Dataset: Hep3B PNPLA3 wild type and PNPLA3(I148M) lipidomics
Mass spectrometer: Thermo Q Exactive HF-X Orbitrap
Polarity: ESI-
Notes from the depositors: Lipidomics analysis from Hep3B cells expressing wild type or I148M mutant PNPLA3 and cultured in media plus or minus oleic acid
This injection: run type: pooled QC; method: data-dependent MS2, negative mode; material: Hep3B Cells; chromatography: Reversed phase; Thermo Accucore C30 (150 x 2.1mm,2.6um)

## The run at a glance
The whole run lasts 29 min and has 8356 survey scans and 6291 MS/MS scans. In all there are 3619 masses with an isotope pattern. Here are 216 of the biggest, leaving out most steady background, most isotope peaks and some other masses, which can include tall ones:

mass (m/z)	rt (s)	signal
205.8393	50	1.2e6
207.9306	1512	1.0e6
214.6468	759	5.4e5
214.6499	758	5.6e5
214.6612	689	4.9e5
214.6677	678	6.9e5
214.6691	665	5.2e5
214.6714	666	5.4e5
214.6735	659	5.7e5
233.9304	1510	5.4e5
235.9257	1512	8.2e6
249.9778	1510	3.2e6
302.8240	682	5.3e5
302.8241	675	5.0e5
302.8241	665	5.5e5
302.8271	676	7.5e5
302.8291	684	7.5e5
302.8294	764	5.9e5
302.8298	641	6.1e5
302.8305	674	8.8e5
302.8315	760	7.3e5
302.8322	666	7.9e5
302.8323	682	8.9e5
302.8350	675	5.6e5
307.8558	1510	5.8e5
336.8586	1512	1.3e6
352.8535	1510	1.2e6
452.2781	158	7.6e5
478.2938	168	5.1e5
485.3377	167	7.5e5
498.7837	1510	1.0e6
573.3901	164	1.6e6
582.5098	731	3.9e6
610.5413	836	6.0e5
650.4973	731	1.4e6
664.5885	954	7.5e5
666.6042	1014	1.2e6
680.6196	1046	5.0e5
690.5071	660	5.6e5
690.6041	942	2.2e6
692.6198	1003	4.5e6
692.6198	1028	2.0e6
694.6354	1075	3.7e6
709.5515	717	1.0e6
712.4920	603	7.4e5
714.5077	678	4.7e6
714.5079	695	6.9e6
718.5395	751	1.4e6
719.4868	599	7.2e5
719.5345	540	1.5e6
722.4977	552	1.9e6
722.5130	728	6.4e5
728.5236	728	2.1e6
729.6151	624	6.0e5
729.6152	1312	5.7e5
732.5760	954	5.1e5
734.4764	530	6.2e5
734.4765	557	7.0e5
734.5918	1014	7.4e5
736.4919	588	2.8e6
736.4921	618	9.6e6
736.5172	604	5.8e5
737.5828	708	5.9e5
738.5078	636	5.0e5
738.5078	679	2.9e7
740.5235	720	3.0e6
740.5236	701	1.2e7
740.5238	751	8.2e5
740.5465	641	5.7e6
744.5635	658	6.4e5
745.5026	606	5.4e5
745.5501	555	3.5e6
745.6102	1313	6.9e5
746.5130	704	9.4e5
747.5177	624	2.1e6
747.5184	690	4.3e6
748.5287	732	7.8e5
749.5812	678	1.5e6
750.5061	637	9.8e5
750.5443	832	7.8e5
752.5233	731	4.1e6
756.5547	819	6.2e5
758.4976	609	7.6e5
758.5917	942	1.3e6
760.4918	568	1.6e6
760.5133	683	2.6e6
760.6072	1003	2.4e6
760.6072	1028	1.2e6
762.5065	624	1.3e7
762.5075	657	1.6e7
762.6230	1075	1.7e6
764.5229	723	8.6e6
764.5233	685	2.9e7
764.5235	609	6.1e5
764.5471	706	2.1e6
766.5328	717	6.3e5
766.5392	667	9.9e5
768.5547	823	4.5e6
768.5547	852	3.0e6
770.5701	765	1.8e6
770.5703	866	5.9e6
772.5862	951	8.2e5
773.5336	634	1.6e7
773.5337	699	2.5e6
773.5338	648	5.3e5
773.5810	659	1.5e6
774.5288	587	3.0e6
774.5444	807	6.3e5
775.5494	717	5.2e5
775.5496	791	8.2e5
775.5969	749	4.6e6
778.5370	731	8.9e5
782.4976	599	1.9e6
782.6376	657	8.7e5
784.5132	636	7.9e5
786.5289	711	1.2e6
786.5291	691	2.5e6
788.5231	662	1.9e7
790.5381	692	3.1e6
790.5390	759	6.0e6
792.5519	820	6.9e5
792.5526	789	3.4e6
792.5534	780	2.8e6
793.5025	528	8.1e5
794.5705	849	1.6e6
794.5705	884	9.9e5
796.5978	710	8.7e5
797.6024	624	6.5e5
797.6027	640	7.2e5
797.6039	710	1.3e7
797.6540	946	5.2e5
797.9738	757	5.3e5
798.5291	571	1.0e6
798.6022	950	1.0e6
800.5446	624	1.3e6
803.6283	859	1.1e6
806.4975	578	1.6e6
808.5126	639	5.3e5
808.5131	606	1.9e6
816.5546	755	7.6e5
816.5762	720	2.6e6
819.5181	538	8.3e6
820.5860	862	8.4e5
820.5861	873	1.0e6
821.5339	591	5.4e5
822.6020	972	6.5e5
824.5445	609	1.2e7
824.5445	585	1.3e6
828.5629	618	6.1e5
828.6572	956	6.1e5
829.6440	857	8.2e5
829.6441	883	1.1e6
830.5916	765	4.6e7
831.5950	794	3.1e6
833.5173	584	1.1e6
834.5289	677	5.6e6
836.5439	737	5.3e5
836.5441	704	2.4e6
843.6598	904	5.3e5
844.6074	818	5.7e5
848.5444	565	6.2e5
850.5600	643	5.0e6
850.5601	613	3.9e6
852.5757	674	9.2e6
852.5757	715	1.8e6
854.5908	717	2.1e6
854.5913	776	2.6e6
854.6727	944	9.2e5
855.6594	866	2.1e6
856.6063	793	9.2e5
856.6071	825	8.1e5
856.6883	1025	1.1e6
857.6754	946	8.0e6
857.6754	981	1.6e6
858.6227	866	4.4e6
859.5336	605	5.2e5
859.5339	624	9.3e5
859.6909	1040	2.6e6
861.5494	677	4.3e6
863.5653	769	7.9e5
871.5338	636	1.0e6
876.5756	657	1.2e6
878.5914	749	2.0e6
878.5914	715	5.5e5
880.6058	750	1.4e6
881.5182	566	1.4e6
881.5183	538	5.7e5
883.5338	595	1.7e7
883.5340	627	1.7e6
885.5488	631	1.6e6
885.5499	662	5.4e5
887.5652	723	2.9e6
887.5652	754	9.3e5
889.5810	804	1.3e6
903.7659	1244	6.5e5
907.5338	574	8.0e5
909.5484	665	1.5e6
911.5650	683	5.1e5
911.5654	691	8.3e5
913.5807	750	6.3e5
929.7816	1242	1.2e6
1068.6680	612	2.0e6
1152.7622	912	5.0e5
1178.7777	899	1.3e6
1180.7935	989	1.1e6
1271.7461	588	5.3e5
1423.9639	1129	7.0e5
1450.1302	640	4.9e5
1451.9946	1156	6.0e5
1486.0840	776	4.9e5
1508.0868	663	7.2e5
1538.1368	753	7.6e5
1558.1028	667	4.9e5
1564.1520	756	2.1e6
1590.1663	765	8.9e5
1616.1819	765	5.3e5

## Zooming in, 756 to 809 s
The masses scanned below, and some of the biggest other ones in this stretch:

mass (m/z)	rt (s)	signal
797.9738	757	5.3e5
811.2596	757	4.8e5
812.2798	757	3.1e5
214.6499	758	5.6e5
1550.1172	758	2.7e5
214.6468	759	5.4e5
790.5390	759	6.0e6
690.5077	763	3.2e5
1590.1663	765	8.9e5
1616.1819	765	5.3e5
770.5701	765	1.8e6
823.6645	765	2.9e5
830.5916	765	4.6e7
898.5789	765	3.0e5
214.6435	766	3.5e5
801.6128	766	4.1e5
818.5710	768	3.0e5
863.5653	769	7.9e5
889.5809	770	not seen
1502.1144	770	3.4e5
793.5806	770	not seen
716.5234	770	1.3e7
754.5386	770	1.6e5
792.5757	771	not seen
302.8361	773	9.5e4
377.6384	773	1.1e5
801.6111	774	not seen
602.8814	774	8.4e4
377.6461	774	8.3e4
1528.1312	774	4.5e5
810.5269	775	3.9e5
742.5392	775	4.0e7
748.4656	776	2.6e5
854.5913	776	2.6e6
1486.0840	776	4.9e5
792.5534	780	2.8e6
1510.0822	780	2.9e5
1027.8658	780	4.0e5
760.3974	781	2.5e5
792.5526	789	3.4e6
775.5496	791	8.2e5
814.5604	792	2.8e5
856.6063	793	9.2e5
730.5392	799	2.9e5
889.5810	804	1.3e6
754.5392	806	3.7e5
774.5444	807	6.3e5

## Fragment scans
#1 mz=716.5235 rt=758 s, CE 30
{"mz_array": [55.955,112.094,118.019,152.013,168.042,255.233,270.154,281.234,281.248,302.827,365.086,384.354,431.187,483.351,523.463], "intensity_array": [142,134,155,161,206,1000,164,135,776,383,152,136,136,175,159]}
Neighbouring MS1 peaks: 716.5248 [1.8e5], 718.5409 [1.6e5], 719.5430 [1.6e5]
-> Likely the lipid PE 34:1 (C39H76NO8P, [M-H]-).
Annotated peaks: 168.042: C4H11NO4P- | 255.233: C16H31O2- | 281.248: C18H33O2-

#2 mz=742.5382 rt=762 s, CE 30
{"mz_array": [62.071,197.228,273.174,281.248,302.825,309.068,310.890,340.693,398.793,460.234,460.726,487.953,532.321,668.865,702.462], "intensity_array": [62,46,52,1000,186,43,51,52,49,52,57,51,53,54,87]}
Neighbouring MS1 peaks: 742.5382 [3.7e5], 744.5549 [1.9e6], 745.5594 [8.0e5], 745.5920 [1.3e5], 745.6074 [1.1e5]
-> Ion C41H77NO8P-, likely [M-H]- of C41H78NO8P; structure open. Likely class: Glycerophospholipids.
Annotated peaks: 197.228: C14H29- | 281.248: C18H33O2-

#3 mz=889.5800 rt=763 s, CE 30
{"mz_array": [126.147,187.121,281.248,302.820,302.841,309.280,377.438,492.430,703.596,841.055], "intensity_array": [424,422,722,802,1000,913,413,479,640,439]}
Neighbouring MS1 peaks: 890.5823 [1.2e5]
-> Best ion formula, uncertain: C47H86O13P-. Much of the strong signal is not assigned to this ion.

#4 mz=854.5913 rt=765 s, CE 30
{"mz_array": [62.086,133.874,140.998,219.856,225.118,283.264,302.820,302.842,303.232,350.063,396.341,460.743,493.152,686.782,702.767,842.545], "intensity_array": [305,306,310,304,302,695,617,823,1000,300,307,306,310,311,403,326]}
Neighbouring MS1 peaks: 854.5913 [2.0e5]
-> Likely the lipid PC 38:4 (C46H84NO8P, [M+HCOO]-). Much of the strong signal is not assigned to this ion.

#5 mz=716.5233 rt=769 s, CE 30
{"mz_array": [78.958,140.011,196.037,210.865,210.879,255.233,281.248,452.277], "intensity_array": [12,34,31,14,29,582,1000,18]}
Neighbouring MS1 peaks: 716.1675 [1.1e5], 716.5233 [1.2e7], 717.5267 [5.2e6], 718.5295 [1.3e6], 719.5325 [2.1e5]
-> PE 16:0_18:1, C39H76NO8P, [M-H]-; phosphatidylethanolamine by its class-specific fragments.
Annotated peaks: 255.233: C16H31O2- | 281.248: C18H33O2-

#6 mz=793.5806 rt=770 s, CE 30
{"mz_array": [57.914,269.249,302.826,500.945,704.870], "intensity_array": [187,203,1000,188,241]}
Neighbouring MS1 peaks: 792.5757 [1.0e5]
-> Best ion formula, uncertain: C42H83NO10P-. The selected precursor is its M+1 isotope peak.

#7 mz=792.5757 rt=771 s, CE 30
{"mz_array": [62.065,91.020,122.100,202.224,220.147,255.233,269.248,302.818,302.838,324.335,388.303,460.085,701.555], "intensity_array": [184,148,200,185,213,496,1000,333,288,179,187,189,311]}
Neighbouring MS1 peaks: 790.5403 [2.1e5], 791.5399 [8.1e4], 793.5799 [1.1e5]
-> The ion is C42H83NO10P-.

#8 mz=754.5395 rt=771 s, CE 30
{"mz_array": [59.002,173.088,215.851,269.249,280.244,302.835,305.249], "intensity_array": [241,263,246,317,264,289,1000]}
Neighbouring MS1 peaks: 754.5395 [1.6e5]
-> Ion C42H77NO8P-, likely [M-H]- of C42H78NO8P; structure open.
Annotated peaks: 269.249: C17H33O2- | 305.249: C20H33O2-

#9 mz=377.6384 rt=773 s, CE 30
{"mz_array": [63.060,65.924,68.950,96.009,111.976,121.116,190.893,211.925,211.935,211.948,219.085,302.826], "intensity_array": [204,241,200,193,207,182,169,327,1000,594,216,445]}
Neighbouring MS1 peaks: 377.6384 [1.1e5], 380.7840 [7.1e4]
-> Likely inorganic or metal-containing ion.

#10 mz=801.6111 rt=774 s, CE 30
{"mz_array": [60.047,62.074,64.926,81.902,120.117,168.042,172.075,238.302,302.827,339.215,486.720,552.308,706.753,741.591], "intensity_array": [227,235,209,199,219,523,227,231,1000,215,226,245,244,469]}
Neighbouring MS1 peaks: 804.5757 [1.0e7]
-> Fragments are those of a sphingomyelin. Mass fits SM 38:2;O2, C43H85N2O6P, as [M+HCOO]-.
Annotated peaks: 168.042: C4H11NO4P- | 172.075: C4H15NO4P- | 741.591: C42H82N2O6P- loss of C2H4O2

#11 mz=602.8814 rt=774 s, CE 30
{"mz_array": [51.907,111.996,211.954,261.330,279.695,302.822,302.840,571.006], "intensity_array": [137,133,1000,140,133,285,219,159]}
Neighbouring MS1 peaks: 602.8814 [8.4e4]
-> Likely inorganic or metal-containing ion.

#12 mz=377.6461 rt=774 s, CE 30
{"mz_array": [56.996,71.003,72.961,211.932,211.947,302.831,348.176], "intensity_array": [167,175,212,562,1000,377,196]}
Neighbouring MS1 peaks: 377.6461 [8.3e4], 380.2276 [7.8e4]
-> Likely inorganic or metal-containing ion.

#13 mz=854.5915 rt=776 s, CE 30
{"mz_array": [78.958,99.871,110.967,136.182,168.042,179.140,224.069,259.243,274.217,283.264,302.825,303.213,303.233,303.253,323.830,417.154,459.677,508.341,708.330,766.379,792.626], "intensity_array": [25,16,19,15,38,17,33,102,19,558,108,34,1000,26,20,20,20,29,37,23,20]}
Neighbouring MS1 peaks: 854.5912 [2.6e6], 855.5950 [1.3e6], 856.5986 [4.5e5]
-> Lipid PC 38:4 (C46H84NO8P, [M+HCOO]-); chains and positions are not fixed.
Annotated peaks: 259.243: C19H31- | 283.264: C18H35O2- | 303.233: C20H31O2-

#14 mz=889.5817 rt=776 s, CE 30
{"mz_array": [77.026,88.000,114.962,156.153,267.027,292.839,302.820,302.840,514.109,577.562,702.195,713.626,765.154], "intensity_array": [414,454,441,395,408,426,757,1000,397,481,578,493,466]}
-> Best ion formula, uncertain: C47H86O13P-. This scan alone may not settle the call. Much of the strong signal is not assigned to this ion.

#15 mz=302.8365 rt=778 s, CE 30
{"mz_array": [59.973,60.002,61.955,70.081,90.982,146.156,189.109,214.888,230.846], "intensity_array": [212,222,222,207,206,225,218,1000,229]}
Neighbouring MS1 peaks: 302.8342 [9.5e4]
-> Likely inorganic or metal-containing ion.

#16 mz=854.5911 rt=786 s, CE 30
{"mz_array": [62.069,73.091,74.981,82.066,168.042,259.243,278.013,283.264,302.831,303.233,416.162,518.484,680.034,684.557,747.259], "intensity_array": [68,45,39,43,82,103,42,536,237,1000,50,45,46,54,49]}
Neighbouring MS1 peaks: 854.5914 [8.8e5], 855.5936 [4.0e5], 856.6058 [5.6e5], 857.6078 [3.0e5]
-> Lipid PC 38:4 (C46H84NO8P, [M+HCOO]-); chains and positions are not fixed.
Annotated peaks: 82.066: C5H8N- | 168.042: C4H11NO4P- | 259.243: C19H31- | 283.264: C18H35O2- | 303.233: C20H31O2- | 416.162: C22H27NO5P- | 684.557: C43H74NO5- loss of C4H11O5P

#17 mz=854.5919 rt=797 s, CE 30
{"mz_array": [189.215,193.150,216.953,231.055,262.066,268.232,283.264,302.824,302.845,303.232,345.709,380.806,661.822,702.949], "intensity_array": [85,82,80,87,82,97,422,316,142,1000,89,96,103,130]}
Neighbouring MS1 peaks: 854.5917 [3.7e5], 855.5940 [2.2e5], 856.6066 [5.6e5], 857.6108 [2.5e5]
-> Ion C47H85NO10P-, likely [M+HCOO]- of C46H84NO8P; structure open. Likely class: Glycerophospholipids.
Annotated peaks: 283.264: C18H35O2- | 303.232: C20H31O2-

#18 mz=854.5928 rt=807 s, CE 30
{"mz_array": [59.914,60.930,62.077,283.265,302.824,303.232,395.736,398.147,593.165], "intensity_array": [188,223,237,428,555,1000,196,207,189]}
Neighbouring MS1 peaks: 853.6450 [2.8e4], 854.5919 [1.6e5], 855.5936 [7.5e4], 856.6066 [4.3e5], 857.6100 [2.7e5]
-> Best ion formula, uncertain: C47H85NO10P-. This scan alone may not settle the call.

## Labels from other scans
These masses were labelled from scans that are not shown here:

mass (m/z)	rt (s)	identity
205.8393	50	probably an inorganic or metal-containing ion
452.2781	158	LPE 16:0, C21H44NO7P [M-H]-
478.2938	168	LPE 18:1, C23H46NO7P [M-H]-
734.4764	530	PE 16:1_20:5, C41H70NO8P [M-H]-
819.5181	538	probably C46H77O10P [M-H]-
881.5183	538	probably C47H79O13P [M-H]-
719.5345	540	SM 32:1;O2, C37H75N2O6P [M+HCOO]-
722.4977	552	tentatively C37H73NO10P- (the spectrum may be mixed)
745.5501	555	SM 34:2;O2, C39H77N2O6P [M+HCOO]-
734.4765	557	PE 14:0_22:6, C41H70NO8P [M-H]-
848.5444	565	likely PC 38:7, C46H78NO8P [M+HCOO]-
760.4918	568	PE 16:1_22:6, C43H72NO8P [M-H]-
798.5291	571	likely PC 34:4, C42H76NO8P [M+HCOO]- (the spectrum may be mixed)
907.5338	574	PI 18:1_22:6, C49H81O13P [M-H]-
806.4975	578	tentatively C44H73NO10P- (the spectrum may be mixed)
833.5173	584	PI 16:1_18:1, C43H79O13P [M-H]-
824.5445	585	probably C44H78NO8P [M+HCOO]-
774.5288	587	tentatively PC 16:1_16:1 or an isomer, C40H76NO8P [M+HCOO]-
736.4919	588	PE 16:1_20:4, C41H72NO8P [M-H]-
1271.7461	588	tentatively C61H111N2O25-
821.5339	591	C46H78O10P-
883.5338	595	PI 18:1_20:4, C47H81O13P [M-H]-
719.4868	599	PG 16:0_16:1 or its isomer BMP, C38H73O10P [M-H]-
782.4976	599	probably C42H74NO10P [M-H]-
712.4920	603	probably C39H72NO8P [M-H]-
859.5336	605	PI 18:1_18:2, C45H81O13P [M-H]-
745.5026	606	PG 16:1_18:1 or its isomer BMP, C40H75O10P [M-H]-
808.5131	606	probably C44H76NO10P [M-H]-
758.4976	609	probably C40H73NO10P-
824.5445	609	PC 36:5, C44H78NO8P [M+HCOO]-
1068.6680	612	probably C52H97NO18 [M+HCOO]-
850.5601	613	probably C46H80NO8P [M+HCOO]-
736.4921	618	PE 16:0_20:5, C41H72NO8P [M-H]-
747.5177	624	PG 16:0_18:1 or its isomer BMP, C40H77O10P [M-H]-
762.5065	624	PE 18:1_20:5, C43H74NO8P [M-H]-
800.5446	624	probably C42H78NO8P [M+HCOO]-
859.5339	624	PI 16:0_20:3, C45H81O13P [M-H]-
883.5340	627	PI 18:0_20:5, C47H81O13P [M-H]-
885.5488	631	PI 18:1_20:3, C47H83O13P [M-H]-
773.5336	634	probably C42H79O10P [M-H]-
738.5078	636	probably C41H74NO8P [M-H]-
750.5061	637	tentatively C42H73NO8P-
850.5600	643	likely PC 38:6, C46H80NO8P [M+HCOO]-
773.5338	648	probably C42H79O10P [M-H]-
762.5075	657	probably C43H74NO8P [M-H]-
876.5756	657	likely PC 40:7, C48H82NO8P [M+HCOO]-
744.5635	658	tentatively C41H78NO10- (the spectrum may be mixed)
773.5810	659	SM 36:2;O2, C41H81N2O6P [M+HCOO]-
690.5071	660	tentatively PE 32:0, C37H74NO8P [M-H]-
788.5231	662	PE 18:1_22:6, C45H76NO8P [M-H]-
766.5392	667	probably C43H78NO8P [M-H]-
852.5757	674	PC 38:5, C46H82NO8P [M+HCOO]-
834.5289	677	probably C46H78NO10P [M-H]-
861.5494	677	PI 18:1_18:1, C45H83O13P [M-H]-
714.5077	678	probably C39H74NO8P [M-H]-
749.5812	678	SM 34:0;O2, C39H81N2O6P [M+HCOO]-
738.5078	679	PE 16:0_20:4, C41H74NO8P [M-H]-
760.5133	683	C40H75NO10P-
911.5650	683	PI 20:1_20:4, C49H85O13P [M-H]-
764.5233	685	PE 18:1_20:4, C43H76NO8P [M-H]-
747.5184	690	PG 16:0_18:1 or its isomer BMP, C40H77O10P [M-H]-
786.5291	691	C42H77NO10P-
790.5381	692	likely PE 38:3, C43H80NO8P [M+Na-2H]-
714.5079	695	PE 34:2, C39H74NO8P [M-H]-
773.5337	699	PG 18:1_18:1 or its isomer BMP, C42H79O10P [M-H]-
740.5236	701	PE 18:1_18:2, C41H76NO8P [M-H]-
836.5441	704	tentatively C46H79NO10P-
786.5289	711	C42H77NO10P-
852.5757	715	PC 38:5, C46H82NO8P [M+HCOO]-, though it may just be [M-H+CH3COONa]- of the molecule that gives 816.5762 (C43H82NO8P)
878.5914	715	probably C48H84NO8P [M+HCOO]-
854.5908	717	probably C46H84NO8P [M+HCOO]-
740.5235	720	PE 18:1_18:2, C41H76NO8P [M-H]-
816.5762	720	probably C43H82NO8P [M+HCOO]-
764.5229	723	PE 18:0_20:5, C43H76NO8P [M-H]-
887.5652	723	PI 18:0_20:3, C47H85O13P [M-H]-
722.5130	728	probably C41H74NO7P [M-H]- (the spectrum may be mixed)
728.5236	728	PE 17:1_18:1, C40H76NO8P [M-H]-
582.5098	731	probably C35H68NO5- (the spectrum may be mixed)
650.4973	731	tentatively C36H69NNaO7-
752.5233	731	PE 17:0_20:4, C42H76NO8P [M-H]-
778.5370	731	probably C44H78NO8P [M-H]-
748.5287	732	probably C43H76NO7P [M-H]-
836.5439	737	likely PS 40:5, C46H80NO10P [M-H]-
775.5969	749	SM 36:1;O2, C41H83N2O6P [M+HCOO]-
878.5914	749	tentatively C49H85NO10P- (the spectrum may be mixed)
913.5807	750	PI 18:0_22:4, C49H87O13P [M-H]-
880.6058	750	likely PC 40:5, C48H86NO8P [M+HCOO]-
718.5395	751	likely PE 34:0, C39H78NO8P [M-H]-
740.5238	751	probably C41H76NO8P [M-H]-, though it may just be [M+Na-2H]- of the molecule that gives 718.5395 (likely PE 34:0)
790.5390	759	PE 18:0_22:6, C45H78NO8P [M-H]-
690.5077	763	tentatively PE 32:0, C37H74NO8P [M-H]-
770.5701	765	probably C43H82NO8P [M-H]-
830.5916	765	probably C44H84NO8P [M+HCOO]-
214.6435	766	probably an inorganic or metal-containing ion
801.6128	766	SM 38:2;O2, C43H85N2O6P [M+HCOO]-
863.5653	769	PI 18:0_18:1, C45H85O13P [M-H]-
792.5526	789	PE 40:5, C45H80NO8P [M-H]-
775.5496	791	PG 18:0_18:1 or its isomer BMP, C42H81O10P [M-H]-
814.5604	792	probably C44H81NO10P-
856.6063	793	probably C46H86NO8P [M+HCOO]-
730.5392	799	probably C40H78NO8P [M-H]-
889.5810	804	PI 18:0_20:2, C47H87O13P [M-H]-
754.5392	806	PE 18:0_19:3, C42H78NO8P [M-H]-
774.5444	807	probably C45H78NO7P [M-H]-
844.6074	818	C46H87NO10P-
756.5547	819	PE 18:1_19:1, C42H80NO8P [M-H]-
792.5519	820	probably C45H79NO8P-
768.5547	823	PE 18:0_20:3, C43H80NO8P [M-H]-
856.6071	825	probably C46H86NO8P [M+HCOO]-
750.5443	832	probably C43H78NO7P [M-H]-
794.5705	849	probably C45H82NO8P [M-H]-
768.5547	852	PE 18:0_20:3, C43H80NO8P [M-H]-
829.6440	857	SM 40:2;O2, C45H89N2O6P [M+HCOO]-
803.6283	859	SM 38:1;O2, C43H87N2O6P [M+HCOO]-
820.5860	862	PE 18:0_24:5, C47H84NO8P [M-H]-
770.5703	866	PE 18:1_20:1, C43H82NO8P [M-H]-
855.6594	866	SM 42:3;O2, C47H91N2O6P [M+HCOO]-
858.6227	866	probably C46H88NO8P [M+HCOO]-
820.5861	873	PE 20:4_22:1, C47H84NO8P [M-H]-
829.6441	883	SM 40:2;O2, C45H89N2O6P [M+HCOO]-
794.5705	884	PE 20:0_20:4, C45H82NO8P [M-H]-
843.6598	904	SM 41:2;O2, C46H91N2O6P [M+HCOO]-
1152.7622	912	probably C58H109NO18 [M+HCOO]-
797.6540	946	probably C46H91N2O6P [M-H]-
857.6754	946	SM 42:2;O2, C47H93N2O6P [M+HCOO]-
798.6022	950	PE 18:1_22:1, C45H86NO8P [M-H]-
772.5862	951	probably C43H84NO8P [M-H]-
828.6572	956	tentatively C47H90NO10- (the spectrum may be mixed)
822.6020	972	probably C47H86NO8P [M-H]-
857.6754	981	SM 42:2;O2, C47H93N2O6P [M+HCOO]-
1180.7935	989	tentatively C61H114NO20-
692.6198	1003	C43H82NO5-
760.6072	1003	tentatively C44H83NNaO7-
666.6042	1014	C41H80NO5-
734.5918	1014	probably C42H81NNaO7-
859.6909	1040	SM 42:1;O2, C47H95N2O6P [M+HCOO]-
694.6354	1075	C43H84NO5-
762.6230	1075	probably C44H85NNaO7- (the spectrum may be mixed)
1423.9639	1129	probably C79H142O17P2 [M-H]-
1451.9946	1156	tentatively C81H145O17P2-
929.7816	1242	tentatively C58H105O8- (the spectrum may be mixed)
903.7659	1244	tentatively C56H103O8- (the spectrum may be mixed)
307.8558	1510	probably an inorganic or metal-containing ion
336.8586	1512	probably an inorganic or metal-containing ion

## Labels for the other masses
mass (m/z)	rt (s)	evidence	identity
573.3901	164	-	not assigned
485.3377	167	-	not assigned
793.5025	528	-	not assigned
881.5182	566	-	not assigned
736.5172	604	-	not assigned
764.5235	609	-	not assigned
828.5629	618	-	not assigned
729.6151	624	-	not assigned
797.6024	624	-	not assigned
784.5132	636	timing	probably [M+HCOO]- of the molecule that gives 738.5078 (C41H74NO8P)
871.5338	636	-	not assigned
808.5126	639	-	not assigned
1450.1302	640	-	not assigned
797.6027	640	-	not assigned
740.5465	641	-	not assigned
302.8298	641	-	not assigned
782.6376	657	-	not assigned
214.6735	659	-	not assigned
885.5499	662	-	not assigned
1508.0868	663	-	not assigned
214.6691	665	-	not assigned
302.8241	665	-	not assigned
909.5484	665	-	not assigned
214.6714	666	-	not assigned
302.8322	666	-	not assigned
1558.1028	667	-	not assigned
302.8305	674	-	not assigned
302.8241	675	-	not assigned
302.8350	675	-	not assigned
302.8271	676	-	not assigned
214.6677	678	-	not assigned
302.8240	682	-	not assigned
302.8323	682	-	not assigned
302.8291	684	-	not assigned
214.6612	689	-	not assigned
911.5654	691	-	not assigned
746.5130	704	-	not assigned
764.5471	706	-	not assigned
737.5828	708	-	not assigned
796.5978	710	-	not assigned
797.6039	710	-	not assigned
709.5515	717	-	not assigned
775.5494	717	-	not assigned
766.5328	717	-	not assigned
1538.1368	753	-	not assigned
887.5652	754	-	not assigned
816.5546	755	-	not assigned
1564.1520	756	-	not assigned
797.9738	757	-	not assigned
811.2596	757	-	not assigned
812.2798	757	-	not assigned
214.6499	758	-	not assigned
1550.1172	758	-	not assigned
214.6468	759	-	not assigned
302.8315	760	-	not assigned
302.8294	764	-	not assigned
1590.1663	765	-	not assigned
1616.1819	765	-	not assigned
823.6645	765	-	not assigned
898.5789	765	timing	probably [M+HCOO+HCOONa]- of the molecule that gives 830.5916 (C44H84NO8P)
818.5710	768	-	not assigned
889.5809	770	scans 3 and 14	tentatively C47H86O13P- (the spectrum may be mixed) (not in the survey scan, so doubtful)
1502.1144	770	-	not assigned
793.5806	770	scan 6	perhaps an isotope peak of C42H83NO10P- (not in the survey scan, so doubtful)
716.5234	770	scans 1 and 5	likely PE 34:1, C39H76NO8P [M-H]-
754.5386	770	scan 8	probably C42H78NO8P [M-H]-
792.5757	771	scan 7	probably C42H83NO10P- (not in the survey scan, so doubtful)
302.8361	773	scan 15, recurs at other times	probably an inorganic or metal-containing ion (perhaps background, or a peak's tail)
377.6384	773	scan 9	probably an inorganic or metal-containing ion
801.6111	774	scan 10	SM 38:2;O2, C43H85N2O6P [M+HCOO]- (not in the survey scan, so doubtful)
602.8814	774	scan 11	probably an inorganic or metal-containing ion
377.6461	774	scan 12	probably an inorganic or metal-containing ion
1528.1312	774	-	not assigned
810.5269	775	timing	probably [M-H+HCOONa]- of the molecule that gives 742.5392 (C41H78NO8P)
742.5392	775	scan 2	probably C41H78NO8P [M-H]-
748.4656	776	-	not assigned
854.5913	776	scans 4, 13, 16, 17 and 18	likely PC 38:4, C46H84NO8P [M+HCOO]- (the spectrum may be mixed)
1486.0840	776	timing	probably [2M-H]- of the molecule that gives 742.5392 (C41H78NO8P)
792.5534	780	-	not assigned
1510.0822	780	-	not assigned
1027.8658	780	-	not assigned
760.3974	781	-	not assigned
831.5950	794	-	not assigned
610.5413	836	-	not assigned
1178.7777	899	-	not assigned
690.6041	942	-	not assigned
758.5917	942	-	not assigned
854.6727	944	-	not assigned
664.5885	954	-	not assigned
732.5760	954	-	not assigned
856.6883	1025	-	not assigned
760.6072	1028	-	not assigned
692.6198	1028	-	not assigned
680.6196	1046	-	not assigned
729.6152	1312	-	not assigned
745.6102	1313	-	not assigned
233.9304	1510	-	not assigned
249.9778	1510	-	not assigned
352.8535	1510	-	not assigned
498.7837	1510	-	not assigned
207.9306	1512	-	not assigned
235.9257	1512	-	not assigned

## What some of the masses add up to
- At 636 s, 2 masses probably come from one molecule, C41H74NO8P: 738.5078 [M-H]- and 784.5132 [M+HCOO]-.
- At 765 s, 2 masses probably come from one molecule, C44H84NO8P: 830.5916 [M+HCOO]- and 898.5789 [M+HCOO+HCOONa]-.
- At 775 s, 3 masses probably come from one molecule, C41H78NO8P: 742.5392 [M-H]-, 810.5269 [M-H+HCOONa]- and 1486.0840 [2M-H]-.